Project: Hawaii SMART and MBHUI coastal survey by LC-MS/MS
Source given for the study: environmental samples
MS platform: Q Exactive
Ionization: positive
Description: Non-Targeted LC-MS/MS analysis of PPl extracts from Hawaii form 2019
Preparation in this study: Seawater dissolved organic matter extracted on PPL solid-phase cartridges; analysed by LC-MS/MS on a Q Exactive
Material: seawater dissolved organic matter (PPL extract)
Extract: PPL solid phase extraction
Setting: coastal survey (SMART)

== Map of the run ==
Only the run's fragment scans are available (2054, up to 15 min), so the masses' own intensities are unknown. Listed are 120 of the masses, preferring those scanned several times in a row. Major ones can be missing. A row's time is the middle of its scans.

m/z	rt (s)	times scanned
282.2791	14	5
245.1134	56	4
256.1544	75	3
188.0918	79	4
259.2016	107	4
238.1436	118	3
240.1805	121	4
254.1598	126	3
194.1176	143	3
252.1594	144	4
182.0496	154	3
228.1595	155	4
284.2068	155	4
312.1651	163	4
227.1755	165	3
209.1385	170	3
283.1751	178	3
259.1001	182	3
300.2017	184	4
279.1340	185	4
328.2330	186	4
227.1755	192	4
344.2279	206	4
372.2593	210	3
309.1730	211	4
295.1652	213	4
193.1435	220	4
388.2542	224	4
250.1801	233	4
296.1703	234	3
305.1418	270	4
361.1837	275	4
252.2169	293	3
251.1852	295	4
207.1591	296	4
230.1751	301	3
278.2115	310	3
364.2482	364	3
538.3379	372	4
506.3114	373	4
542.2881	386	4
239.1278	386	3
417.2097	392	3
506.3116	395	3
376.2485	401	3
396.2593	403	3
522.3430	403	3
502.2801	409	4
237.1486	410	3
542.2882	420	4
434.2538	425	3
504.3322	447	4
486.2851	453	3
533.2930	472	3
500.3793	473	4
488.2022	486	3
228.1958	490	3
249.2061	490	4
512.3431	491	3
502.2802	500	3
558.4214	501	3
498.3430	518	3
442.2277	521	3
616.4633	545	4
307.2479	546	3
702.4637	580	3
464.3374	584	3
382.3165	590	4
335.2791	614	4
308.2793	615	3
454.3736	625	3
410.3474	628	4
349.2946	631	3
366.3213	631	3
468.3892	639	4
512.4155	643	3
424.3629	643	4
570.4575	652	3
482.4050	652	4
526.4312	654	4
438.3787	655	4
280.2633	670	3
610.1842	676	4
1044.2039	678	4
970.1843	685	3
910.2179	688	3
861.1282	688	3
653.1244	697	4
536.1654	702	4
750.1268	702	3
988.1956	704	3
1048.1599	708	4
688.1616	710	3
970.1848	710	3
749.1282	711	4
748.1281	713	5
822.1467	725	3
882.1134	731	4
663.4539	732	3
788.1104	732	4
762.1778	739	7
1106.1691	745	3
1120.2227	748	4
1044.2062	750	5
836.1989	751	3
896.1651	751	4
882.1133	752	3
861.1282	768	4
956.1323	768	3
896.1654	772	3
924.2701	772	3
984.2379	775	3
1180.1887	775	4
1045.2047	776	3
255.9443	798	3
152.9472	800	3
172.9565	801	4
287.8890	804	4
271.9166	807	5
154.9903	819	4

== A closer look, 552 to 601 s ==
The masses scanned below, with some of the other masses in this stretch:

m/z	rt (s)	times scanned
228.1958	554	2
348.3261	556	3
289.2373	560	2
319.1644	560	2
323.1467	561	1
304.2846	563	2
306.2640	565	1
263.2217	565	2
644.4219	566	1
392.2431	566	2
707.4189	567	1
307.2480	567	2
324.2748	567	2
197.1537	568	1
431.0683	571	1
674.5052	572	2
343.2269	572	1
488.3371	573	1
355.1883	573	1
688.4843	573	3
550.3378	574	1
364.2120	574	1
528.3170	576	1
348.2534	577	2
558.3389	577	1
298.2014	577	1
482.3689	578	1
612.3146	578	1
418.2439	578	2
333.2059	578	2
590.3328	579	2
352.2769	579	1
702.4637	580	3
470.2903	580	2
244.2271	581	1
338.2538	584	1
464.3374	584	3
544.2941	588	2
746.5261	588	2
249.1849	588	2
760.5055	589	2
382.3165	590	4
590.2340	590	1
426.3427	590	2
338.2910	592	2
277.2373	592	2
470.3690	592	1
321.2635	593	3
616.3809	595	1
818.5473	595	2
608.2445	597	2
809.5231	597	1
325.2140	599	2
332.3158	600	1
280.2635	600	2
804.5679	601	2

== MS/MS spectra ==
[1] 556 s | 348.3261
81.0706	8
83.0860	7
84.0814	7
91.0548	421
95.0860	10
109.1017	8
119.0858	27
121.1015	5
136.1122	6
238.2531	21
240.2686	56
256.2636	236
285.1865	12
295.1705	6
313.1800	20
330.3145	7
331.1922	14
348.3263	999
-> Composition C23H42NO+; not identified further. Estimated probability 1.00.
Peak formulas, by exact mass: 91.0548: C7H7+; 119.0858: C9H11+; 238.2531: C16H32N+; 240.2686: C16H34N+; 256.2636: C16H34NO+ (loss of C7H8); 348.3263: precursor

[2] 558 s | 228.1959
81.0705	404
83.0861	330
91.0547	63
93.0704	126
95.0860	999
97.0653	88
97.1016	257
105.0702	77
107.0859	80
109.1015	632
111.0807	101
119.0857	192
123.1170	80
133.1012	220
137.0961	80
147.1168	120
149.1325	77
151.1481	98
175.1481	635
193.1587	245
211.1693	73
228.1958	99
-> Composition C13H26NO2+; not identified further. Estimated probability 1.00.
Peak formulas, by exact mass: 81.0705: C6H9+; 83.0861: C6H11+; 91.0547: C7H7+; 93.0704: C7H9+; 95.0860: C7H11+; 97.0653: C6H9O+; 97.1016: C7H13+; 105.0702: C8H9+; 107.0859: C8H11+; 109.1015: C8H13+; 111.0807: C7H11O+; 119.0857: C9H11+; 123.1170: C9H15+; 133.1012: C10H13+; 147.1168: C11H15+; 149.1325: C11H17+; 151.1481: C11H19+ (loss of C2H7NO2); 175.1481: C13H19+ (loss of 2 H2O + NH3); 193.1587: C13H21O+ (loss of H2O + NH3); 211.1693: C13H23O2+ (loss of NH3); 228.1958: precursor

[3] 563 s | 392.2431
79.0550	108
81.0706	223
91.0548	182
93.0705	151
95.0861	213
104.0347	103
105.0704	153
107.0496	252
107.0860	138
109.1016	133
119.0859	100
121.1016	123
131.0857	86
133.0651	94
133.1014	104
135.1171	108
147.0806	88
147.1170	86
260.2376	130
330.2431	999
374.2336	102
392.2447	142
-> Composition C22H34NO5+; not identified further. Estimated probability 0.99.
Peak formulas, by exact mass: 79.0550: C6H7+; 81.0706: C6H9+; 91.0548: C7H7+; 93.0705: C7H9+; 95.0861: C7H11+; 104.0347: C3H6NO3+; 105.0704: C8H9+; 107.0496: C7H7O+; 107.0860: C8H11+; 109.1016: C8H13+; 119.0859: C9H11+; 121.1016: C9H13+; 131.0857: C10H11+; 133.0651: C9H9O+; 133.1014: C10H13+; 135.1171: C10H15+; 147.0806: C10H11O+; 147.1170: C11H15+; 260.2376: C18H30N+; 330.2431: C21H32NO2+ (loss of CH2O3); 374.2336: C22H32NO4+ (loss of H2O); 392.2447: precursor

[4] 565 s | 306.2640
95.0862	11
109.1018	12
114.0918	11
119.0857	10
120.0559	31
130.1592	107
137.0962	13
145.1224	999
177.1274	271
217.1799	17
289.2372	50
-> Composition C16H36NO4+; not identified further. This ion alone may not settle the call. Estimated probability 0.97.
Peak formulas, by exact mass: 130.1592: C8H20N+; 145.1224: C8H17O2+; 289.2372: C16H33O4+ (loss of NH3)

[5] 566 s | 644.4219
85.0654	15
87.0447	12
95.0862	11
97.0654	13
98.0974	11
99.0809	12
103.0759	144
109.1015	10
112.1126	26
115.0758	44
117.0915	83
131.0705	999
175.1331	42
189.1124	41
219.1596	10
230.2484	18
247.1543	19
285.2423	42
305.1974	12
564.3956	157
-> Likely formula C30H58O13 ([M+NH4]+, ion C30H62NO13+). Estimated probability 0.97. Likely class: Carboxylic acids and derivatives.
Peak formulas, by exact mass: 103.0759: C5H11O2+; 115.0758: C6H11O2+; 117.0915: C6H13O2+; 131.0705: C6H11O3+; 175.1331: C9H19O3+; 189.1124: C9H17O4+; 285.2423: C17H33O3+

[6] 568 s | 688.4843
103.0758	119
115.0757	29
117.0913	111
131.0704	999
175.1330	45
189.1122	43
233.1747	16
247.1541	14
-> Likely formula C33H66O13 ([M+NH4]+, ion C33H70NO13+). Estimated probability 0.98.
Peak formulas, by exact mass: 103.0758: C5H11O2+; 117.0913: C6H13O2+; 131.0704: C6H11O3+; 175.1330: C9H19O3+; 189.1122: C9H17O4+
Ranked candidates for C33H66O13 [M+NH4]+: CC(O)COC(C)COC(C)COC(C)COC(C)COC(C)COC(C)COC(C)COC(C)COC(C)COC(C)C(=O)O (in silico): 12%; CC(O)COC(C)COC(C)COC(C)COC(C)COC(C)COC(C)COC(C)COC(C)COC(C)COCCC(=O)O: 6%; something else: 82%

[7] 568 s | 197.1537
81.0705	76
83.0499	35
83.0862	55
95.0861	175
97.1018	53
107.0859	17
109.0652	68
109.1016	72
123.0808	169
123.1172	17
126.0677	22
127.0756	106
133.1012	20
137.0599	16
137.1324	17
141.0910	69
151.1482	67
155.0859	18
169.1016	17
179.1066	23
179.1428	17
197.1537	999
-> Composition C12H21O2+; not identified further. Estimated probability 1.00.
Peak formulas, by exact mass: 81.0705: C6H9+; 83.0499: C5H7O+; 83.0862: C6H11+; 95.0861: C7H11+; 97.1018: C7H13+; 107.0859: C8H11+ (loss of C4H10O2); 109.0652: C7H9O+ (loss of C5H12O); 109.1016: C8H13+ (loss of C4H8O2); 123.0808: C8H11O+ (loss of C4H10O); 123.1172: C9H15+ (loss of C3H6O2); 127.0756: C7H11O2+ (loss of C5H10); 133.1012: C10H13+; 137.1324: C10H17+ (loss of C2H4O2); 141.0910: C8H13O2+ (loss of C4H8); 151.1482: C11H19+ (loss of CH2O2); 179.1428: C12H19O+ (loss of H2O); 197.1537: precursor

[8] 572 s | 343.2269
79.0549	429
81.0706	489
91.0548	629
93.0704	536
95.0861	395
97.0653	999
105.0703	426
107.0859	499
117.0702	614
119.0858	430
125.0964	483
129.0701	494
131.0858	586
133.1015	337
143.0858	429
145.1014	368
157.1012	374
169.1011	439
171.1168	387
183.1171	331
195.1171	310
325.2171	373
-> Composition C22H31O3+; not identified further. Estimated probability 1.00.
Peak formulas, by exact mass: 79.0549: C6H7+; 81.0706: C6H9+; 91.0548: C7H7+; 93.0704: C7H9+; 95.0861: C7H11+; 97.0653: C6H9O+; 105.0703: C8H9+; 107.0859: C8H11+; 117.0702: C9H9+; 119.0858: C9H11+; 125.0964: C8H13O+; 129.0701: C10H9+; 131.0858: C10H11+; 133.1015: C10H13+; 143.0858: C11H11+; 145.1014: C11H13+; 157.1012: C12H13+; 169.1011: C13H13+; 171.1168: C13H15+; 183.1171: C14H15+; 195.1171: C15H15+; 325.2171: C22H29O2+ (loss of H2O)

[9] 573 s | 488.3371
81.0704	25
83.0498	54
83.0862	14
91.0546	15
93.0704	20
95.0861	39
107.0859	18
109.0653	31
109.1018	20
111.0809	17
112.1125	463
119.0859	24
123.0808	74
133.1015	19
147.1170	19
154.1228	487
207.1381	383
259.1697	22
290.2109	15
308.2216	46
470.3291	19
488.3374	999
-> Best ion formula, uncertain: C29H46NO5+. Estimated probability 0.75.
Peak formulas, by exact mass: 81.0704: C6H9+; 83.0498: C5H7O+; 93.0704: C7H9+; 95.0861: C7H11+; 109.0653: C7H9O+; 109.1018: C8H13+; 112.1125: C7H14N+; 119.0859: C9H11+; 123.0808: C8H11O+; 154.1228: C9H16NO+; 207.1381: C13H19O2+; 259.1697: C17H23O2+; 308.2216: C18H30NO3+; 488.3374: precursor

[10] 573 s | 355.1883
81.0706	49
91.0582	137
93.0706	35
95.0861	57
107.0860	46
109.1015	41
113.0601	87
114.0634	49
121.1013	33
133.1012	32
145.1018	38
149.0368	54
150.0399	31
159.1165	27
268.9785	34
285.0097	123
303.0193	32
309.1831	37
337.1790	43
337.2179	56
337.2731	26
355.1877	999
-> Likely formula C20H28O4 ([M+Na]+, ion C20H28NaO4+). Estimated probability 0.96.
Peak formulas, by exact mass: 81.0706: C6H9+; 93.0706: C7H9+; 95.0861: C7H11+; 107.0860: C8H11+; 109.1015: C8H13+; 113.0601: C6H9O2+; 121.1013: C9H13+; 133.1012: C10H13+; 145.1018: C11H13+; 159.1165: C12H15+; 309.1831: C19H26NaO2+ (loss of CH2O2); 337.1790: C20H26NaO3+ (loss of H2O); 355.1877: precursor

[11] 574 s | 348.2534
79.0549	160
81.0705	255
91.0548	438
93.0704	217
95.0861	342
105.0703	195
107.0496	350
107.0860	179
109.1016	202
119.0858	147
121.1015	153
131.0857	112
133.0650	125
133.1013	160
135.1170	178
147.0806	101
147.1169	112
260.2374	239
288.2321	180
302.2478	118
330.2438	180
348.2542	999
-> Composition C21H34NO3+; not identified further. Estimated probability 1.00.
Peak formulas, by exact mass: 79.0549: C6H7+; 81.0705: C6H9+; 91.0548: C7H7+; 93.0704: C7H9+; 95.0861: C7H11+; 105.0703: C8H9+; 107.0496: C7H7O+; 107.0860: C8H11+; 109.1016: C8H13+; 119.0858: C9H11+; 121.1015: C9H13+; 131.0857: C10H11+; 133.0650: C9H9O+; 133.1013: C10H13+; 135.1170: C10H15+; 147.0806: C10H11O+; 147.1169: C11H15+; 260.2374: C18H30N+ (loss of C3H4O3); 288.2321: C19H30NO+ (loss of C2H4O2); 302.2478: C20H32NO+ (loss of CH2O2); 330.2438: C21H32NO2+ (loss of H2O); 348.2542: precursor

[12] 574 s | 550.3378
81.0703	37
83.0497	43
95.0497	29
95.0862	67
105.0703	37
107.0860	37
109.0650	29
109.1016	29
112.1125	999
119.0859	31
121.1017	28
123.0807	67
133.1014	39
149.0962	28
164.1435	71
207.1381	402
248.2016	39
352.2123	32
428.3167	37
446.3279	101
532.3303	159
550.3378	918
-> Best ion formula, uncertain: C30H48NO8+. Estimated probability 0.70.
Peak formulas, by exact mass: 83.0497: C5H7O+; 95.0862: C7H11+; 112.1125: C7H14N+; 123.0807: C8H11O+; 164.1435: C11H18N+; 207.1381: C13H19O2+; 446.3279: C27H44NO4+; 532.3303: C30H46NO7+ (loss of H2O); 550.3378: precursor

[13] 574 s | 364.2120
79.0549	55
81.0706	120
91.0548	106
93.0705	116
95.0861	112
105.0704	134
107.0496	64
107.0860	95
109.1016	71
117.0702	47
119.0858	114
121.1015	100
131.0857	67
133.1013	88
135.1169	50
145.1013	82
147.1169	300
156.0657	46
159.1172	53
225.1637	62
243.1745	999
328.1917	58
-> Composition C20H30NO5+; not identified further. Estimated probability 1.00.
Peak formulas, by exact mass: 79.0549: C6H7+; 81.0706: C6H9+; 91.0548: C7H7+; 93.0705: C7H9+; 95.0861: C7H11+; 105.0704: C8H9+; 107.0496: C7H7O+; 107.0860: C8H11+; 109.1016: C8H13+; 117.0702: C9H9+; 119.0858: C9H11+; 121.1015: C9H13+; 131.0857: C10H11+; 133.1013: C10H13+; 135.1169: C10H15+; 145.1013: C11H13+; 147.1169: C11H15+; 156.0657: C7H10NO3+; 159.1172: C12H15+; 225.1637: C17H21+; 243.1745: C17H23O+; 328.1917: C20H26NO3+ (loss of 2 H2O)

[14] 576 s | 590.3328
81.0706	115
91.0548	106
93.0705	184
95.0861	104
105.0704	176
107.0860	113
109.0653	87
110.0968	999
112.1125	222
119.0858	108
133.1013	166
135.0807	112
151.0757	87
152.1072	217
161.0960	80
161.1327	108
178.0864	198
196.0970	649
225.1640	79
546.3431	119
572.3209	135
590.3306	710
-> Formula only (level 4): ion C32H48NO9+; adduct uncertain.
Peak formulas, by exact mass: 81.0706: C6H9+; 91.0548: C7H7+; 93.0705: C7H9+; 95.0861: C7H11+; 105.0704: C8H9+; 107.0860: C8H11+; 109.0653: C7H9O+; 110.0968: C7H12N+; 112.1125: C7H14N+; 119.0858: C9H11+; 133.1013: C10H13+; 135.0807: C9H11O+; 151.0757: C9H11O2+; 152.1072: C9H14NO+; 161.0960: C11H13O+; 161.1327: C12H17+; 178.0864: C10H12NO2+; 196.0970: C10H14NO3+; 225.1640: C17H21+; 546.3431: C31H48NO7+ (loss of CO2); 590.3306: precursor

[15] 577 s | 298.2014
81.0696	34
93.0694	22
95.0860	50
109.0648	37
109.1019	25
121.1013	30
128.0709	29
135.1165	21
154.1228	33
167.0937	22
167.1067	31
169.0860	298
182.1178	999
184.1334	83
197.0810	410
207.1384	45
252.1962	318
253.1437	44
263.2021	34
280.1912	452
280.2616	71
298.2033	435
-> Composition C16H28NO4+; not identified further. Estimated probability 0.99.
Peak formulas, by exact mass: 95.0860: C7H11+; 169.0860: C9H13O3+; 182.1178: C10H16NO2+; 184.1334: C10H18NO2+; 197.0810: C10H13O4+; 207.1384: C13H19O2+ (loss of C3H9NO2); 252.1962: C15H26NO2+ (loss of CH2O2); 253.1437: C14H21O4+ (loss of C2H7N); 280.1912: C16H26NO3+ (loss of H2O); 298.2033: precursor

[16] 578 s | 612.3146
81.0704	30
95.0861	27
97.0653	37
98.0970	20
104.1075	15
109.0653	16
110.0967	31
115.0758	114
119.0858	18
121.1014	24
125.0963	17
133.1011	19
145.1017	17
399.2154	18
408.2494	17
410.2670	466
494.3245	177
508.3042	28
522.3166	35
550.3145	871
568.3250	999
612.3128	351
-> Losses from the precursor: CO2 to 568.3250. Formula candidates: C27H51NO12P+ 0.64; C32H47NNaO9+ 0.24. Under C27H51NO12P+: assigned ions: 568.3250 C26H51NO10P+, 550.3145 C26H49NO9P+, 494.3245 C24H49NO7P+, 410.2670 C19H41NO6P+, 115.0758 C6H11O2+.

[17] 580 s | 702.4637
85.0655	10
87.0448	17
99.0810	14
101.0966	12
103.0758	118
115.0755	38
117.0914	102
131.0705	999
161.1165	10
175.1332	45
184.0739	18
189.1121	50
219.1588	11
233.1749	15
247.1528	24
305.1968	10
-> Likely formula C33H64O14 ([M+NH4]+, ion C33H68NO14+). Estimated probability 0.90.
Peak formulas, by exact mass: 103.0758: C5H11O2+; 117.0914: C6H13O2+; 131.0705: C6H11O3+; 175.1332: C9H19O3+; 189.1121: C9H17O4+

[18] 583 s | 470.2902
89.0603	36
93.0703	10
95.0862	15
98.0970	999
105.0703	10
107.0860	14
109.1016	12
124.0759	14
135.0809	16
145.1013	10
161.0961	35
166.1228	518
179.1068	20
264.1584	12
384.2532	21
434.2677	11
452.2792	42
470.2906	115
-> Best ion formula, uncertain: C28H40NO5+. Estimated probability 0.58.
Peak formulas, by exact mass: 98.0970: C6H12N+; 166.1228: C10H16NO+; 452.2792: C28H38NO4+ (loss of H2O); 470.2906: precursor

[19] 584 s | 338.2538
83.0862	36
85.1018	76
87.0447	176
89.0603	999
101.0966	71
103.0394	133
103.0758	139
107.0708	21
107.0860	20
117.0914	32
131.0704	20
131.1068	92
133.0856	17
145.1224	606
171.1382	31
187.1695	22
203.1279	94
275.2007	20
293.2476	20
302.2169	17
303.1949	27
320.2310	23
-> Likely formula C16H32O6 ([M+NH4]+, ion C16H36NO6+). Estimated probability 0.98.
Peak formulas, by exact mass: 85.1018: C6H13+; 87.0447: C4H7O2+; 89.0603: C4H9O2+; 101.0966: C6H13O+; 103.0394: C4H7O3+; 103.0758: C5H11O2+; 131.1068: C7H15O2+; 145.1224: C8H17O2+
Ranked candidates for C16H32O6 [M+NH4]+: 2-(2-butoxyethoxy)ethyl 2-(2-butoxyethoxy)acetate, CCCCOCCOCCOC(=O)COCCOCCCC: 46%; something else: 54%

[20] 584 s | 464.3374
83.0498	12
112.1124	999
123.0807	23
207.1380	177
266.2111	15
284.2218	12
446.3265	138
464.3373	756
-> Best ion formula, uncertain: C27H46NO5+. Estimated probability 0.89.
Peak formulas, by exact mass: 112.1124: C7H14N+; 207.1380: C13H19O2+; 446.3265: C27H44NO4+ (loss of H2O); 464.3373: precursor

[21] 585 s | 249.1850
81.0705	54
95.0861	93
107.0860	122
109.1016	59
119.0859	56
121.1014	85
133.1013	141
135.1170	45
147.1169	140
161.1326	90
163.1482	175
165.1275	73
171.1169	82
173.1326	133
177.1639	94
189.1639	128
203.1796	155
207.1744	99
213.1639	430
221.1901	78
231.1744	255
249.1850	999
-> Composition C16H25O2+; not identified further. Estimated probability 1.00.
Peak formulas, by exact mass: 81.0705: C6H9+; 95.0861: C7H11+; 107.0860: C8H11+; 109.1016: C8H13+; 119.0859: C9H11+; 121.1014: C9H13+; 133.1013: C10H13+; 135.1170: C10H15+; 147.1169: C11H15+; 161.1326: C12H17+ (loss of C4H8O2); 163.1482: C12H19+ (loss of C4H6O2); 165.1275: C11H17O+ (loss of C5H8O); 171.1169: C13H15+; 173.1326: C13H17+ (loss of C3H8O2); 177.1639: C13H21+ (loss of C3H4O2); 189.1639: C14H21+ (loss of C2H4O2); 203.1796: C15H23+ (loss of CH2O2); 207.1744: C14H23O+ (loss of C2H2O); 213.1639: C16H21+ (loss of 2 H2O); 221.1901: C15H25O+ (loss of CO); 231.1744: C16H23O+ (loss of H2O); 249.1850: precursor

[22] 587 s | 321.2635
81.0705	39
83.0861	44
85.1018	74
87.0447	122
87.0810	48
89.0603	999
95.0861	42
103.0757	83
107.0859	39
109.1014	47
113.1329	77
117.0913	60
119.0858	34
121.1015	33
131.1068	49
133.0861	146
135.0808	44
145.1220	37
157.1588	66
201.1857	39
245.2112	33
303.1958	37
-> Likely formula C17H36O5 ([M+H]+, ion C17H37O5+). Estimated probability 0.99.
Peak formulas, by exact mass: 83.0861: C6H11+; 85.1018: C6H13+; 87.0447: C4H7O2+; 87.0810: C5H11O+; 95.0861: C7H11+; 103.0757: C5H11O2+; 109.1014: C8H13+; 113.1329: C8H17+; 117.0913: C6H13O2+; 131.1068: C7H15O2+; 135.0808: C9H11O+; 157.1588: C10H21O+

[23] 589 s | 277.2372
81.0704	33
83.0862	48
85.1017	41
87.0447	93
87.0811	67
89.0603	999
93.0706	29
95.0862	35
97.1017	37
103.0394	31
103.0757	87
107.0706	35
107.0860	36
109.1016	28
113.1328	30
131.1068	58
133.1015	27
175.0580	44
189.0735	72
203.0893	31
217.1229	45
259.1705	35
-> Likely formula C15H32O4 ([M+H]+, ion C15H33O4+). Estimated probability 0.97.
Peak formulas, by exact mass: 83.0862: C6H11+; 85.1017: C6H13+; 87.0447: C4H7O2+; 87.0811: C5H11O+; 103.0757: C5H11O2+; 131.1068: C7H15O2+

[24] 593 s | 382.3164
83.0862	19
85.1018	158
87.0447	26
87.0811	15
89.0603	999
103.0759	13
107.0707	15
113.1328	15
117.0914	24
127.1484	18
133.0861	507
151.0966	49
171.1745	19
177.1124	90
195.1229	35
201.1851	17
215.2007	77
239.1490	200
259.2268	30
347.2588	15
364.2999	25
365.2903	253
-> Likely formula C19H40O6 ([M+NH4]+, ion C19H44NO6+). Estimated probability 1.00.
Peak formulas, by exact mass: 85.1018: C6H13+; 89.0603: C4H9O2+; 133.0861: C6H13O3+; 151.0966: C6H15O4+; 177.1124: C8H17O4+; 239.1490: C10H23O6+; 365.2903: C19H41O6+ (loss of NH3)

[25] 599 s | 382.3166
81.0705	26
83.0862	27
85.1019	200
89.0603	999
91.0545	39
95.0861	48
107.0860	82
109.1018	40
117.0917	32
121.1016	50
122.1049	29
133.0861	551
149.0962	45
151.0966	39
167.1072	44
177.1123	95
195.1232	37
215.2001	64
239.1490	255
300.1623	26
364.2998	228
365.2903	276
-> Likely formula C19H40O6 ([M+NH4]+, ion C19H44NO6+). Estimated probability 0.95. Likely class: Organooxygen compounds.
Peak formulas, by exact mass: 85.1019: C6H13+; 89.0603: C4H9O2+; 95.0861: C7H11+; 107.0860: C8H11+; 109.1018: C8H13+; 121.1016: C9H13+; 133.0861: C6H13O3+; 149.0962: C10H13O+; 167.1072: C10H15O2+; 177.1123: C8H17O4+; 239.1490: C10H23O6+; 365.2903: C19H41O6+ (loss of NH3)
Ranked candidates for C19H40O6 [M+NH4]+: 3,6,9,12,15-Pentaoxatetracosan-1-ol, CCCCCCCCCOCCOCCOCCOCCOCCO: 18%; something else: 82%

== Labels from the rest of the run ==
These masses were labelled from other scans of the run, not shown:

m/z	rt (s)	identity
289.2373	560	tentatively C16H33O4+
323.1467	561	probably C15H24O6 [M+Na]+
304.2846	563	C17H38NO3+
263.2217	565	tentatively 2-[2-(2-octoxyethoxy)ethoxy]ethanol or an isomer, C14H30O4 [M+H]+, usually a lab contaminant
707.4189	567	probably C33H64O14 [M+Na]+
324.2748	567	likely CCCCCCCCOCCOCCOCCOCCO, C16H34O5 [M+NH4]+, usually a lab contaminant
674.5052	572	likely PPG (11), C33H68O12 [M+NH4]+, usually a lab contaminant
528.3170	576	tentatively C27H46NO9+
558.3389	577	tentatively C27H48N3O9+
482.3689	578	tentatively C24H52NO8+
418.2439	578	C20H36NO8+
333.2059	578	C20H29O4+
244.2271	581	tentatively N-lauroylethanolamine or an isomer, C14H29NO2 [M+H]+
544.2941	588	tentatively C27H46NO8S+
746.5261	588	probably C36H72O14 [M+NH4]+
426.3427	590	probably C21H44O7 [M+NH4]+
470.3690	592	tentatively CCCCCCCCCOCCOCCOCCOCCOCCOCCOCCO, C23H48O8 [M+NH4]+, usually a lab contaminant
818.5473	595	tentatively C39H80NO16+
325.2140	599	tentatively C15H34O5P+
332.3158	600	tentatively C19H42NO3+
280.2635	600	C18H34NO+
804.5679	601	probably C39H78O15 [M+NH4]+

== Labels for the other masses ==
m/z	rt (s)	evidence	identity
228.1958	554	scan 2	C13H26NO2+
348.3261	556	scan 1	C23H42NO+
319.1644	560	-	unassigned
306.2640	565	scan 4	probably C16H36NO4+
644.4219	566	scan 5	probably C30H58O13 [M+NH4]+
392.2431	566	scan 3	C22H34NO5+
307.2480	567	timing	probably [M+H]+ of the molecule that gives 324.2748 (likely CCCCCCCCOCCOCCOCCOCCO), usually a lab contaminant
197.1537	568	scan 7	C12H21O2+
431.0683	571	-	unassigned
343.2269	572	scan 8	C22H31O3+
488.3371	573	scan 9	tentatively C29H46NO5+
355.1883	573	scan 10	probably C20H28O4 [M+Na]+
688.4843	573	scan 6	probably C33H66O13 [M+NH4]+
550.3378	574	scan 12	tentatively C30H48NO8+
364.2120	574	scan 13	C20H30NO5+
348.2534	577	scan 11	C21H34NO3+
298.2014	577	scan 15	C16H28NO4+
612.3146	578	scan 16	unassigned
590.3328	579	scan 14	C32H48NO9+
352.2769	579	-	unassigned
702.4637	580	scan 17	probably C33H64O14 [M+NH4]+
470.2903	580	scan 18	tentatively C28H40NO5+
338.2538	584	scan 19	probably C16H32O6 [M+NH4]+
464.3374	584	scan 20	tentatively C27H46NO5+
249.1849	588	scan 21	C16H25O2+
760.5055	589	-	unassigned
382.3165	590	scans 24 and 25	probably C19H40O6 [M+NH4]+
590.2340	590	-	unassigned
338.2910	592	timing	probably [M+NH4]+ of the molecule that gives 321.2635 (C17H36O5)
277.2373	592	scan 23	probably C15H32O4 [M+H]+
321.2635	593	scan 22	probably C17H36O5 [M+H]+
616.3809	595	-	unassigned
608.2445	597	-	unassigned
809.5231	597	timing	probably [M+Na]+ of the molecule that gives 804.5679 (C39H78O15)

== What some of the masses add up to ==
- At 567 s, 2 masses probably come from one molecule, likely CCCCCCCCOCCOCCOCCOCCO (C16H34O5), usually a lab contaminant: 324.2748 [M+NH4]+ and 307.2480 [M+H]+.
- At 593 s, 2 masses probably come from one molecule, C17H36O5: 321.2635 [M+H]+ and 338.2910 [M+NH4]+.
- At 601 s, 2 masses probably come from one molecule, C39H78O15: 804.5679 [M+NH4]+ and 809.5231 [M+Na]+.